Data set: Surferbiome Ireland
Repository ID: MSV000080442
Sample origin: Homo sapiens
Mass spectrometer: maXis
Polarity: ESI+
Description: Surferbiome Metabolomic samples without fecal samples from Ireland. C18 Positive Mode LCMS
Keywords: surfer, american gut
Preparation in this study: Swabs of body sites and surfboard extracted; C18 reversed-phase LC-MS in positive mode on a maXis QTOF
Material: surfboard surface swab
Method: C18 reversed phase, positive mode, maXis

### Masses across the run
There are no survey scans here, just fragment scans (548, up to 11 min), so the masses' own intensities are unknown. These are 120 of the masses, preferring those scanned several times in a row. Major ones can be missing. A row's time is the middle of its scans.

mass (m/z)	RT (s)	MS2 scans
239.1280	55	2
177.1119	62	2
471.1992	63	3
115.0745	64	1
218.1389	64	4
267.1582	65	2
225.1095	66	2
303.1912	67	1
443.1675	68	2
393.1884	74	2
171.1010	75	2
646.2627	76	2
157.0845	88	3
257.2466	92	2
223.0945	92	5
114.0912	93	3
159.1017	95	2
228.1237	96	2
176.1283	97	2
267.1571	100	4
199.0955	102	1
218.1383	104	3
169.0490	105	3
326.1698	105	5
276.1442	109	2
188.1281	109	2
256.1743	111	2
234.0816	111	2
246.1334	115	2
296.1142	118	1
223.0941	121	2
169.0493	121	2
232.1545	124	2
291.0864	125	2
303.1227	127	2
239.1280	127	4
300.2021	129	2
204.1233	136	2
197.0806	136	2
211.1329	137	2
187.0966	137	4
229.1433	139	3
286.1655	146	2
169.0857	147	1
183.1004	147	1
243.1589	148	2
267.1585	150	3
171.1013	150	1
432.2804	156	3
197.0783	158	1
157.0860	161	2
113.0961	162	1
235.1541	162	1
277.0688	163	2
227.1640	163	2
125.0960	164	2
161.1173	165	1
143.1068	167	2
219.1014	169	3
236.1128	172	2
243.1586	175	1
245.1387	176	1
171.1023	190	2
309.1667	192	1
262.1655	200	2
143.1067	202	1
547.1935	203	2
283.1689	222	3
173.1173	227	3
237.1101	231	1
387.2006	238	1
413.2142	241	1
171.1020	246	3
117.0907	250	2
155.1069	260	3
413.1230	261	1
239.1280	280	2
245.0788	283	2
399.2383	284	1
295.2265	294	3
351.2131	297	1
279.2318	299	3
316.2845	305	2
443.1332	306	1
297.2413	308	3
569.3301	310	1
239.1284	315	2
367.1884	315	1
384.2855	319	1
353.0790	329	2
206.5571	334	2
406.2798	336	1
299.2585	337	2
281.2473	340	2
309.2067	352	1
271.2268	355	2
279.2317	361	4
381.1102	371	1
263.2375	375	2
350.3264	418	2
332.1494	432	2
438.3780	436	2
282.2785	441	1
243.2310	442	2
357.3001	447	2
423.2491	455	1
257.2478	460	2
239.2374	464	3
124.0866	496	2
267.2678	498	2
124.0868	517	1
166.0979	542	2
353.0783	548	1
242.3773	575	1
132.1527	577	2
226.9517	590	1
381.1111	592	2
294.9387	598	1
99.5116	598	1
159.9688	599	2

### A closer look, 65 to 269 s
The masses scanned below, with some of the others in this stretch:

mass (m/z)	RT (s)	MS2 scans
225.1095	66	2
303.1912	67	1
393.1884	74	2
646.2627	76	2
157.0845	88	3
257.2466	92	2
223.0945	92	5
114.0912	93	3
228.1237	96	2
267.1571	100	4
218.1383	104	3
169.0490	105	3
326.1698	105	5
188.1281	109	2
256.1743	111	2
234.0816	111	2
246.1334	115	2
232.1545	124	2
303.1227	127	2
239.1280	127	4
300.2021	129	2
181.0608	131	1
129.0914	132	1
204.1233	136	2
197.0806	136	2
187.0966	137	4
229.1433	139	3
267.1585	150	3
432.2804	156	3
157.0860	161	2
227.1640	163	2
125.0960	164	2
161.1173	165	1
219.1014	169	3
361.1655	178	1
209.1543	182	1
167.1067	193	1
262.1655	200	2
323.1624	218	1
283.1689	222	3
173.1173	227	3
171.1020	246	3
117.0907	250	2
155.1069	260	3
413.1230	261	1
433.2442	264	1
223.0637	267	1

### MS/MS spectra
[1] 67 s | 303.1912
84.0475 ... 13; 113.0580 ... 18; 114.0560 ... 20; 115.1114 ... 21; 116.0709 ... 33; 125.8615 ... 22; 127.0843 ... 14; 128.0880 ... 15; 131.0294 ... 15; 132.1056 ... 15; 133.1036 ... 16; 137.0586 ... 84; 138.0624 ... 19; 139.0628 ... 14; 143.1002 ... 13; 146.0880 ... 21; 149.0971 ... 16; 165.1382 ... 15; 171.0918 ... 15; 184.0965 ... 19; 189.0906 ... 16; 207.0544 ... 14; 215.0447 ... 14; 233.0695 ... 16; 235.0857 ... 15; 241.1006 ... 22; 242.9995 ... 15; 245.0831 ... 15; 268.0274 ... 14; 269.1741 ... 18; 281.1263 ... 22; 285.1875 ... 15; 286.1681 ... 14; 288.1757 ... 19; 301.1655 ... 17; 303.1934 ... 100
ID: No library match. Formula: undetermined. By mass alone: 165.1382 C10H17N2+, 116.0709 C5H10NO2+, 114.0560 C5H8NO2+.

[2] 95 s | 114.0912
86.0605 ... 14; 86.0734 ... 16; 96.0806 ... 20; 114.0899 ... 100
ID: Likely formula C6H11NO ([M+H]+, ion C6H12NO+).
Annotated peaks:
86.0605 C4H8NO+ (C2H4 lost)
96.0806 C6H10N+ (H2O lost)

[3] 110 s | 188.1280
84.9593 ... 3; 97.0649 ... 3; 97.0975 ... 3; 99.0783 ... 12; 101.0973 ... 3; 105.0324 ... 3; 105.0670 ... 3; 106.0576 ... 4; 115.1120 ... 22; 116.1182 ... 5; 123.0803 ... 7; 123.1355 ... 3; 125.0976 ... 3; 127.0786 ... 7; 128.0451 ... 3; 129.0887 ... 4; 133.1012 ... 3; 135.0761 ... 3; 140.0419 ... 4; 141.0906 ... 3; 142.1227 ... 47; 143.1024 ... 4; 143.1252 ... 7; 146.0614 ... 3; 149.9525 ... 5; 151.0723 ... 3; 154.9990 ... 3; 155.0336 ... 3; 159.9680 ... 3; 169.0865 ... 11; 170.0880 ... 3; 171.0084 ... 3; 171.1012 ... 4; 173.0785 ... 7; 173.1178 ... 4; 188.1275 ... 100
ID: Likely formula C9H17NO3 ([M+H]+, ion C9H18NO3+).
Annotated peaks:
97.0649 C6H9O+ (C3H9NO2 lost)
115.1120 C7H15O+ (C2H3NO2 lost)
123.0803 C8H11O+
141.0906 C8H13O2+ (CH5NO lost)
142.1227 C8H16NO+ (CH2O2 lost)
171.1012 C9H15O3+ (NH3 lost)
188.1275 precursor

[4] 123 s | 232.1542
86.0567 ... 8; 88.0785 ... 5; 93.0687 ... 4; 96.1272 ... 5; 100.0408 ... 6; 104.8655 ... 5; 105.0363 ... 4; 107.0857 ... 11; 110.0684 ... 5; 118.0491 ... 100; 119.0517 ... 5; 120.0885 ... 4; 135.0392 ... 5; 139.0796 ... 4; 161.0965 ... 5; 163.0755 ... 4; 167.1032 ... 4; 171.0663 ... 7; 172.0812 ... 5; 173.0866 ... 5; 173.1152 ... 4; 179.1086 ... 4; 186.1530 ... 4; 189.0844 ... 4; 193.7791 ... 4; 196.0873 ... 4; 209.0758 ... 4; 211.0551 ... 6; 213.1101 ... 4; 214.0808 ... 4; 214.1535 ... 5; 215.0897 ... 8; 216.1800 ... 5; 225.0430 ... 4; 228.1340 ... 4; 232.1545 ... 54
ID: Ion formula C11H22NO4+; adduct and structure open.
Annotated peaks:
107.0857 C8H11+
118.0491 C4H8NO3+
161.0965 C11H13O+
232.1545 precursor

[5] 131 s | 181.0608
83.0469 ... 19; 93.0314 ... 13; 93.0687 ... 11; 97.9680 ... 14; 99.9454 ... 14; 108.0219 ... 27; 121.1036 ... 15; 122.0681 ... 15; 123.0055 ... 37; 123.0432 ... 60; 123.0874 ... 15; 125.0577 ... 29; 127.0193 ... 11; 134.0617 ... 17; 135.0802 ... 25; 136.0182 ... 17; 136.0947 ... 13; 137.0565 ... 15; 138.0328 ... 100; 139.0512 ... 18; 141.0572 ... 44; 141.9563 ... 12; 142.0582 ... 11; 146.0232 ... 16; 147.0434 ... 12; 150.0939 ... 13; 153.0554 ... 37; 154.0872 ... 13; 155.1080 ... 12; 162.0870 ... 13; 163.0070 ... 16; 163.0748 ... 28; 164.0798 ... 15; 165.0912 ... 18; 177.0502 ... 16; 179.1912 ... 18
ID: Tentative composition C8H9N2O3+. Much of the strong signal is not assigned to this ion.

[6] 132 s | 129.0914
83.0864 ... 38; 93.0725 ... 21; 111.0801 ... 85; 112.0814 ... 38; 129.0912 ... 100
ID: Likely formula C7H12O2 ([M+H]+, ion C7H13O2+).
Ranked candidates for C7H12O2 [M+H]+:
5-propyloxolan-2-one, CCCC1CCC(=O)O1, p=15%
3-Methyl-2-hexenoic acid, CCCC(C)=CC(=O)O, p=3%
CC1CCC(=O)OC1C, p=3%
not listed, p=79%
Annotated peaks:
83.0864 C6H11+ (CH2O2 lost)
111.0801 C7H11O+ (H2O lost)
129.0912 precursor

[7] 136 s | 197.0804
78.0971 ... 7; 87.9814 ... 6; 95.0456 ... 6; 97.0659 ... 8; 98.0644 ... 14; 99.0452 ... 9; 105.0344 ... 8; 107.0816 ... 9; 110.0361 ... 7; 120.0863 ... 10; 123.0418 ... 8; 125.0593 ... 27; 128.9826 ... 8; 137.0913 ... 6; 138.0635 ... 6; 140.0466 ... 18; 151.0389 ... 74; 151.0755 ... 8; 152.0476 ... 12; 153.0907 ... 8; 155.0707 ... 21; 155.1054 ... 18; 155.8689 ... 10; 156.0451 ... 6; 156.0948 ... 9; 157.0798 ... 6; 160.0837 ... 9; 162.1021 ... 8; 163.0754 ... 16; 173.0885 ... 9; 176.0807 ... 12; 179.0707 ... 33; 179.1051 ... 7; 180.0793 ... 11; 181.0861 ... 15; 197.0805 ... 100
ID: Ion formula C10H13O4+; adduct and structure open.
Annotated peaks:
105.0344 C7H5O+ (C3H8O3 lost)
110.0361 C6H6O2+•
125.0593 C7H9O2+ (C3H4O2 lost)
140.0466 C7H8O3+•
151.0389 C8H7O3+ (C2H6O lost)
151.0755 C9H11O2+ (CH2O2 lost)
152.0476 C8H8O3+•
153.0907 C9H13O2+ (CO2 lost)
155.0707 C8H11O3+ (C2H2O lost)
179.0707 C10H11O3+ (H2O lost)
197.0805 precursor

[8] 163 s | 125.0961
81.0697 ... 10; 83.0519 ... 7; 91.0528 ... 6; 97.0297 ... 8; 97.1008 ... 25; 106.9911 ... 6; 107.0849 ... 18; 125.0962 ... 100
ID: Ion formula C8H13O+; adduct and structure open.
Annotated peaks:
81.0697 C6H9+ (C2H4O lost)
97.1008 C7H13+ (CO lost)
107.0849 C8H11+ (H2O lost)
125.0962 precursor

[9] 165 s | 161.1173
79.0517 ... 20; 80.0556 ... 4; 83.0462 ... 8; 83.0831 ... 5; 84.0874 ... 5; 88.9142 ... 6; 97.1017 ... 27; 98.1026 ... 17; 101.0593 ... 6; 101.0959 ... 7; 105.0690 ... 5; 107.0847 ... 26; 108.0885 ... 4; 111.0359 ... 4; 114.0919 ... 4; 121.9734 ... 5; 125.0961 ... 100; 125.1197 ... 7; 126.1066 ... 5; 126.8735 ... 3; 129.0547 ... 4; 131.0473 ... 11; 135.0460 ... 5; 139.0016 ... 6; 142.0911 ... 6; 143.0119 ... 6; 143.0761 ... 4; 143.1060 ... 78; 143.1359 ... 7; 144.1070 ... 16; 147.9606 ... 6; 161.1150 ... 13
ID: Likely formula C8H16O3 ([M+H]+, ion C8H17O3+).
Ranked candidates for C8H16O3 [M+H]+:
3-Hydroxyoctanoic acid, CCCCCC(O)CC(=O)O, p=27%
7-Hydroxyoctanoic acid, CC(O)CCCCCC(=O)O, p=20%
8-Hydroxyoctanoic acid, O=C(O)CCCCCCCO, p=18%
4-hydroxy-octanoic acid, CCCCC(O)CCC(=O)O, p=5%
not listed, p=30%
Annotated peaks:
97.1017 C7H13+ (CH2O2 + H2O lost)
101.0593 C5H9O2+ (C3H8O lost)
101.0959 C6H13O+ (C2H4O2 lost)
107.0847 C8H11+ (3 H2O lost)
125.0961 C8H13O+ (2 H2O lost)
143.1060 C8H15O2+ (H2O lost)

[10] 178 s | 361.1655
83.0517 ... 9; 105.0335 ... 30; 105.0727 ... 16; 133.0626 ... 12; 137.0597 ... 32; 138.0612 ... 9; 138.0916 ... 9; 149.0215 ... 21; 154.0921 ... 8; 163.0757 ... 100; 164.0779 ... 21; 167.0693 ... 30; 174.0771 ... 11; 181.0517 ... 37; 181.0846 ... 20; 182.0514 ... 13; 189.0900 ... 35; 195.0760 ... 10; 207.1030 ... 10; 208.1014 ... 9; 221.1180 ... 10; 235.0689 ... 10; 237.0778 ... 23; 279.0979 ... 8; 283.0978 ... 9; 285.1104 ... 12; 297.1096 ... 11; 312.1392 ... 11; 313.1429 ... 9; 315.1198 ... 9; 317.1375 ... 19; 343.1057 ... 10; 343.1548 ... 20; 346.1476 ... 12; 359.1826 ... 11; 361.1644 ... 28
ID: Ion formula C20H25O6+; adduct and structure open.
Annotated peaks:
105.0335 C7H5O+
137.0597 C8H9O2+
163.0757 C10H11O2+
167.0693 C9H11O3+
189.0900 C12H13O2+
221.1180 C13H17O3+
283.0978 C17H15O4+
285.1104 C17H17O4+ (C3H8O2 lost)
313.1429 C19H21O4+ (CH4O2 lost)
317.1375 C18H21O5+ (C2H4O lost)
343.1548 C20H23O5+ (H2O lost)
361.1644 precursor

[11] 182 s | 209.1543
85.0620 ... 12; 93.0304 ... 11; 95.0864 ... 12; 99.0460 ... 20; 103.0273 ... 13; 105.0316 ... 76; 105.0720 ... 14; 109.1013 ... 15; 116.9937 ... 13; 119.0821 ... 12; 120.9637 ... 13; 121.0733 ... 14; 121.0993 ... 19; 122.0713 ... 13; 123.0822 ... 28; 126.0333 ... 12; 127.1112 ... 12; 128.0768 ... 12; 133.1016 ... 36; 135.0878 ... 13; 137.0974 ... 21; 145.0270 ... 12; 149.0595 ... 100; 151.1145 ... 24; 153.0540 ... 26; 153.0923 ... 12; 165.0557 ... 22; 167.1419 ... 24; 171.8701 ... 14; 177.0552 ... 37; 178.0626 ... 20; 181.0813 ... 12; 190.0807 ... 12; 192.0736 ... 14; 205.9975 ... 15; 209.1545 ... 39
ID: Tentative composition C13H21O2+. Much of the strong signal is not assigned to this ion.

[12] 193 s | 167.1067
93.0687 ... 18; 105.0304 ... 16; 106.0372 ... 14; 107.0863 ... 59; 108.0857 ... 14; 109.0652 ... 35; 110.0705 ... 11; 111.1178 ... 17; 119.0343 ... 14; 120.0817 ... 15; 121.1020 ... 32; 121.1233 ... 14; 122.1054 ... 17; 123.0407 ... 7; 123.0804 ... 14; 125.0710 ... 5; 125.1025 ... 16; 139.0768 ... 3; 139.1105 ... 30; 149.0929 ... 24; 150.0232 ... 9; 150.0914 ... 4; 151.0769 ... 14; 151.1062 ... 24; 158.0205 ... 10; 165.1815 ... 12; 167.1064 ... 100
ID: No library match. Tentative formulas, best first: C10H15O2+ 0.71. Top candidate: [M+H]+ of C10H14O2. Under C10H15O2+: peaks explained: 123.0804 C8H11O+, 121.1020 C9H13+, 111.1178 C8H15+, 109.0652 C7H9O+, 107.0863 C8H11+. Losses from the precursor: CO to 139.1105, CH2O2 to 121.1020, C2H4O2 to 107.0863.

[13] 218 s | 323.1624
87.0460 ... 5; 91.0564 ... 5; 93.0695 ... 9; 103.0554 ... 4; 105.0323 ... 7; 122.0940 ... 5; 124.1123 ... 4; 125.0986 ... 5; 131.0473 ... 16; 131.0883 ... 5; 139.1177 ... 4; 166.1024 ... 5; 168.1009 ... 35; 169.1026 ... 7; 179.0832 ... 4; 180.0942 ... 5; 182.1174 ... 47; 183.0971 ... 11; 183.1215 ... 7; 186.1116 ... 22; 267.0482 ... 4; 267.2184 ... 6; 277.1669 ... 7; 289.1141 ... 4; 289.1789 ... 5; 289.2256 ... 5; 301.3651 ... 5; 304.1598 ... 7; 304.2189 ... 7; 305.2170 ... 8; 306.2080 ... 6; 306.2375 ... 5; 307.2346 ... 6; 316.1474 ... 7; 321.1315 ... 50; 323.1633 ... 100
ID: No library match. Formula: undetermined. By mass alone: 124.1123 C8H14N+, 93.0695 C7H9+.

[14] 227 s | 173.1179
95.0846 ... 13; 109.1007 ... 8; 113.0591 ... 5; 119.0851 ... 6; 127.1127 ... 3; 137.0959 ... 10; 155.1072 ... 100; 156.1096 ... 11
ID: Likely formula C9H16O3 ([M+H]+, ion C9H17O3+).
Ranked candidates for C9H16O3 [M+H]+:
4-oxononanoic acid, CCCCCC(=O)CCC(=O)O, p=20%
6-(2-hydroxybutyl)oxan-2-one, CCC(O)CC1CCCC(=O)O1, p=6%
not listed, p=74%
Annotated peaks:
95.0846 C7H11+ (C2H6O3 lost)
109.1007 C8H13+ (CH2O2 + H2O lost)
113.0591 C6H9O2+ (C3H8O lost)
119.0851 C9H11+ (3 H2O lost)
137.0959 C9H13O+ (2 H2O lost)
155.1072 C9H15O2+ (H2O lost)

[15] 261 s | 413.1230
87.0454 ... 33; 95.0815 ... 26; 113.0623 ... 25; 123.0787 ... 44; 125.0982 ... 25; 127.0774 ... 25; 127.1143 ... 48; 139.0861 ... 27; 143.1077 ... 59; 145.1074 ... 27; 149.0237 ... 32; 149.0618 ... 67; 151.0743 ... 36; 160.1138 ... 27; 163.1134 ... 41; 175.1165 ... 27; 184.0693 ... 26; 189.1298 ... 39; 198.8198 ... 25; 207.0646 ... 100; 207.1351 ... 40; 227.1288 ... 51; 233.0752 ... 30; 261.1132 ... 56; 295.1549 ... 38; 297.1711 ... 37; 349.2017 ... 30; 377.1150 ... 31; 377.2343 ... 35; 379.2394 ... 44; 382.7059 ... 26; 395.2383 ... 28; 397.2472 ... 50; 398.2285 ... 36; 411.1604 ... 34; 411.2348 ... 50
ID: The ion at 207.0646 would be the monomer if this is a proton-bound dimer. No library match. Formula: undetermined. By mass alone: 145.1074 C5H13N4O+, 143.1077 C8H15O2+.

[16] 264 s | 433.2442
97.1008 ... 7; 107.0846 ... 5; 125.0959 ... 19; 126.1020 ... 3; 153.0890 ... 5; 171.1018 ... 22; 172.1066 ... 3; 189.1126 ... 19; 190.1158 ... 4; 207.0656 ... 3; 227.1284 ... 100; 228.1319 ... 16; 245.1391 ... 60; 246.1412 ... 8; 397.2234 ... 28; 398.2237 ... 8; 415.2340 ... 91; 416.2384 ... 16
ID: Tentative composition C21H37O9+.
Annotated peaks:
97.1008 C7H13+
107.0846 C8H11+
125.0959 C8H13O+
171.1018 C9H15O3+
189.1126 C9H17O4+
227.1284 C12H19O4+
245.1391 C12H21O5+
397.2234 C21H33O7+ (2 H2O lost)
415.2340 C21H35O8+ (H2O lost)

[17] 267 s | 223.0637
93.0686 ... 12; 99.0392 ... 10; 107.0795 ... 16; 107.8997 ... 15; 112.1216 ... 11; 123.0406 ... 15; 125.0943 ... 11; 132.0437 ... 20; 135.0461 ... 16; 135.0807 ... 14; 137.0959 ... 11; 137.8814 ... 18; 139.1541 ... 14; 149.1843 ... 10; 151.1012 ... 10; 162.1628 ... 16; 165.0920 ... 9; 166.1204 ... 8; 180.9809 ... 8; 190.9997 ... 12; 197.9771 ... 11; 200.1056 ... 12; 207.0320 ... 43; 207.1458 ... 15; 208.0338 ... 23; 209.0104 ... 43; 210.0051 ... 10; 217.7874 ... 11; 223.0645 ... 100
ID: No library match. Formula: undetermined. By mass alone: 135.0807 C9H11O+.

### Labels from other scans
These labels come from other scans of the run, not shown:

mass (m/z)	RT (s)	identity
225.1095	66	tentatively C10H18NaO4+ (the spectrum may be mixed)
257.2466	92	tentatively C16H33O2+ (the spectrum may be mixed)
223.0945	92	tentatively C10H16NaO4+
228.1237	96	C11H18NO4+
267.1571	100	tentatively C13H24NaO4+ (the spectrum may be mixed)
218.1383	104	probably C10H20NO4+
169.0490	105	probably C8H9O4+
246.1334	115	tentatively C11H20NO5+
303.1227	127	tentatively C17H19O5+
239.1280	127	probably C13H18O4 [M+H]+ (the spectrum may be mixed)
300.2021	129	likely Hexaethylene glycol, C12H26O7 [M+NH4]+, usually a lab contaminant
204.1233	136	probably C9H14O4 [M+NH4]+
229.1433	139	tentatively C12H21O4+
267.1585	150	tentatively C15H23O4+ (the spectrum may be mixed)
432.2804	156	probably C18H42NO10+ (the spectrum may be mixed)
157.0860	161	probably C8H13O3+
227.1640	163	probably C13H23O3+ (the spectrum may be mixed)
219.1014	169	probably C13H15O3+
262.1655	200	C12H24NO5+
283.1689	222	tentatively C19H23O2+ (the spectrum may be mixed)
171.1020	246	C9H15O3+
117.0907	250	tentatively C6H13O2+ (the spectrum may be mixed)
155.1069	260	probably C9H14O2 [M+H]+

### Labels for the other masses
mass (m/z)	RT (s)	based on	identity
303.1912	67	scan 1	unassigned
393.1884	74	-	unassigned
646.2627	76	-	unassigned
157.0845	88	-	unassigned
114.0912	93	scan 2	probably C6H11NO [M+H]+
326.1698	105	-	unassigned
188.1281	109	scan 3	probably C9H17NO3 [M+H]+
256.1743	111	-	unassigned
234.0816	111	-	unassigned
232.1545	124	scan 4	C11H22NO4+
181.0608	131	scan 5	tentatively C8H9N2O3+ (the spectrum may be mixed)
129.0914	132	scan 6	probably C7H12O2 [M+H]+
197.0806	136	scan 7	C10H13O4+
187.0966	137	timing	probably [M+H]+ of the molecule that gives 204.1233 (C9H14O4)
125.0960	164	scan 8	C8H13O+
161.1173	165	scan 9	probably C8H16O3 [M+H]+
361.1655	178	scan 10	C20H25O6+
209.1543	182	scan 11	tentatively C13H21O2+ (the spectrum may be mixed)
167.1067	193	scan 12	unassigned
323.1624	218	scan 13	unassigned
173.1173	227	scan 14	probably C9H16O3 [M+H]+
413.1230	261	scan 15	unassigned
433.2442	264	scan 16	tentatively C21H37O9+
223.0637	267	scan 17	unassigned

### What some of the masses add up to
- At 136 s, 2 masses probably come from one molecule, C9H14O4: 204.1233 [M+NH4]+ and 187.0966 [M+H]+.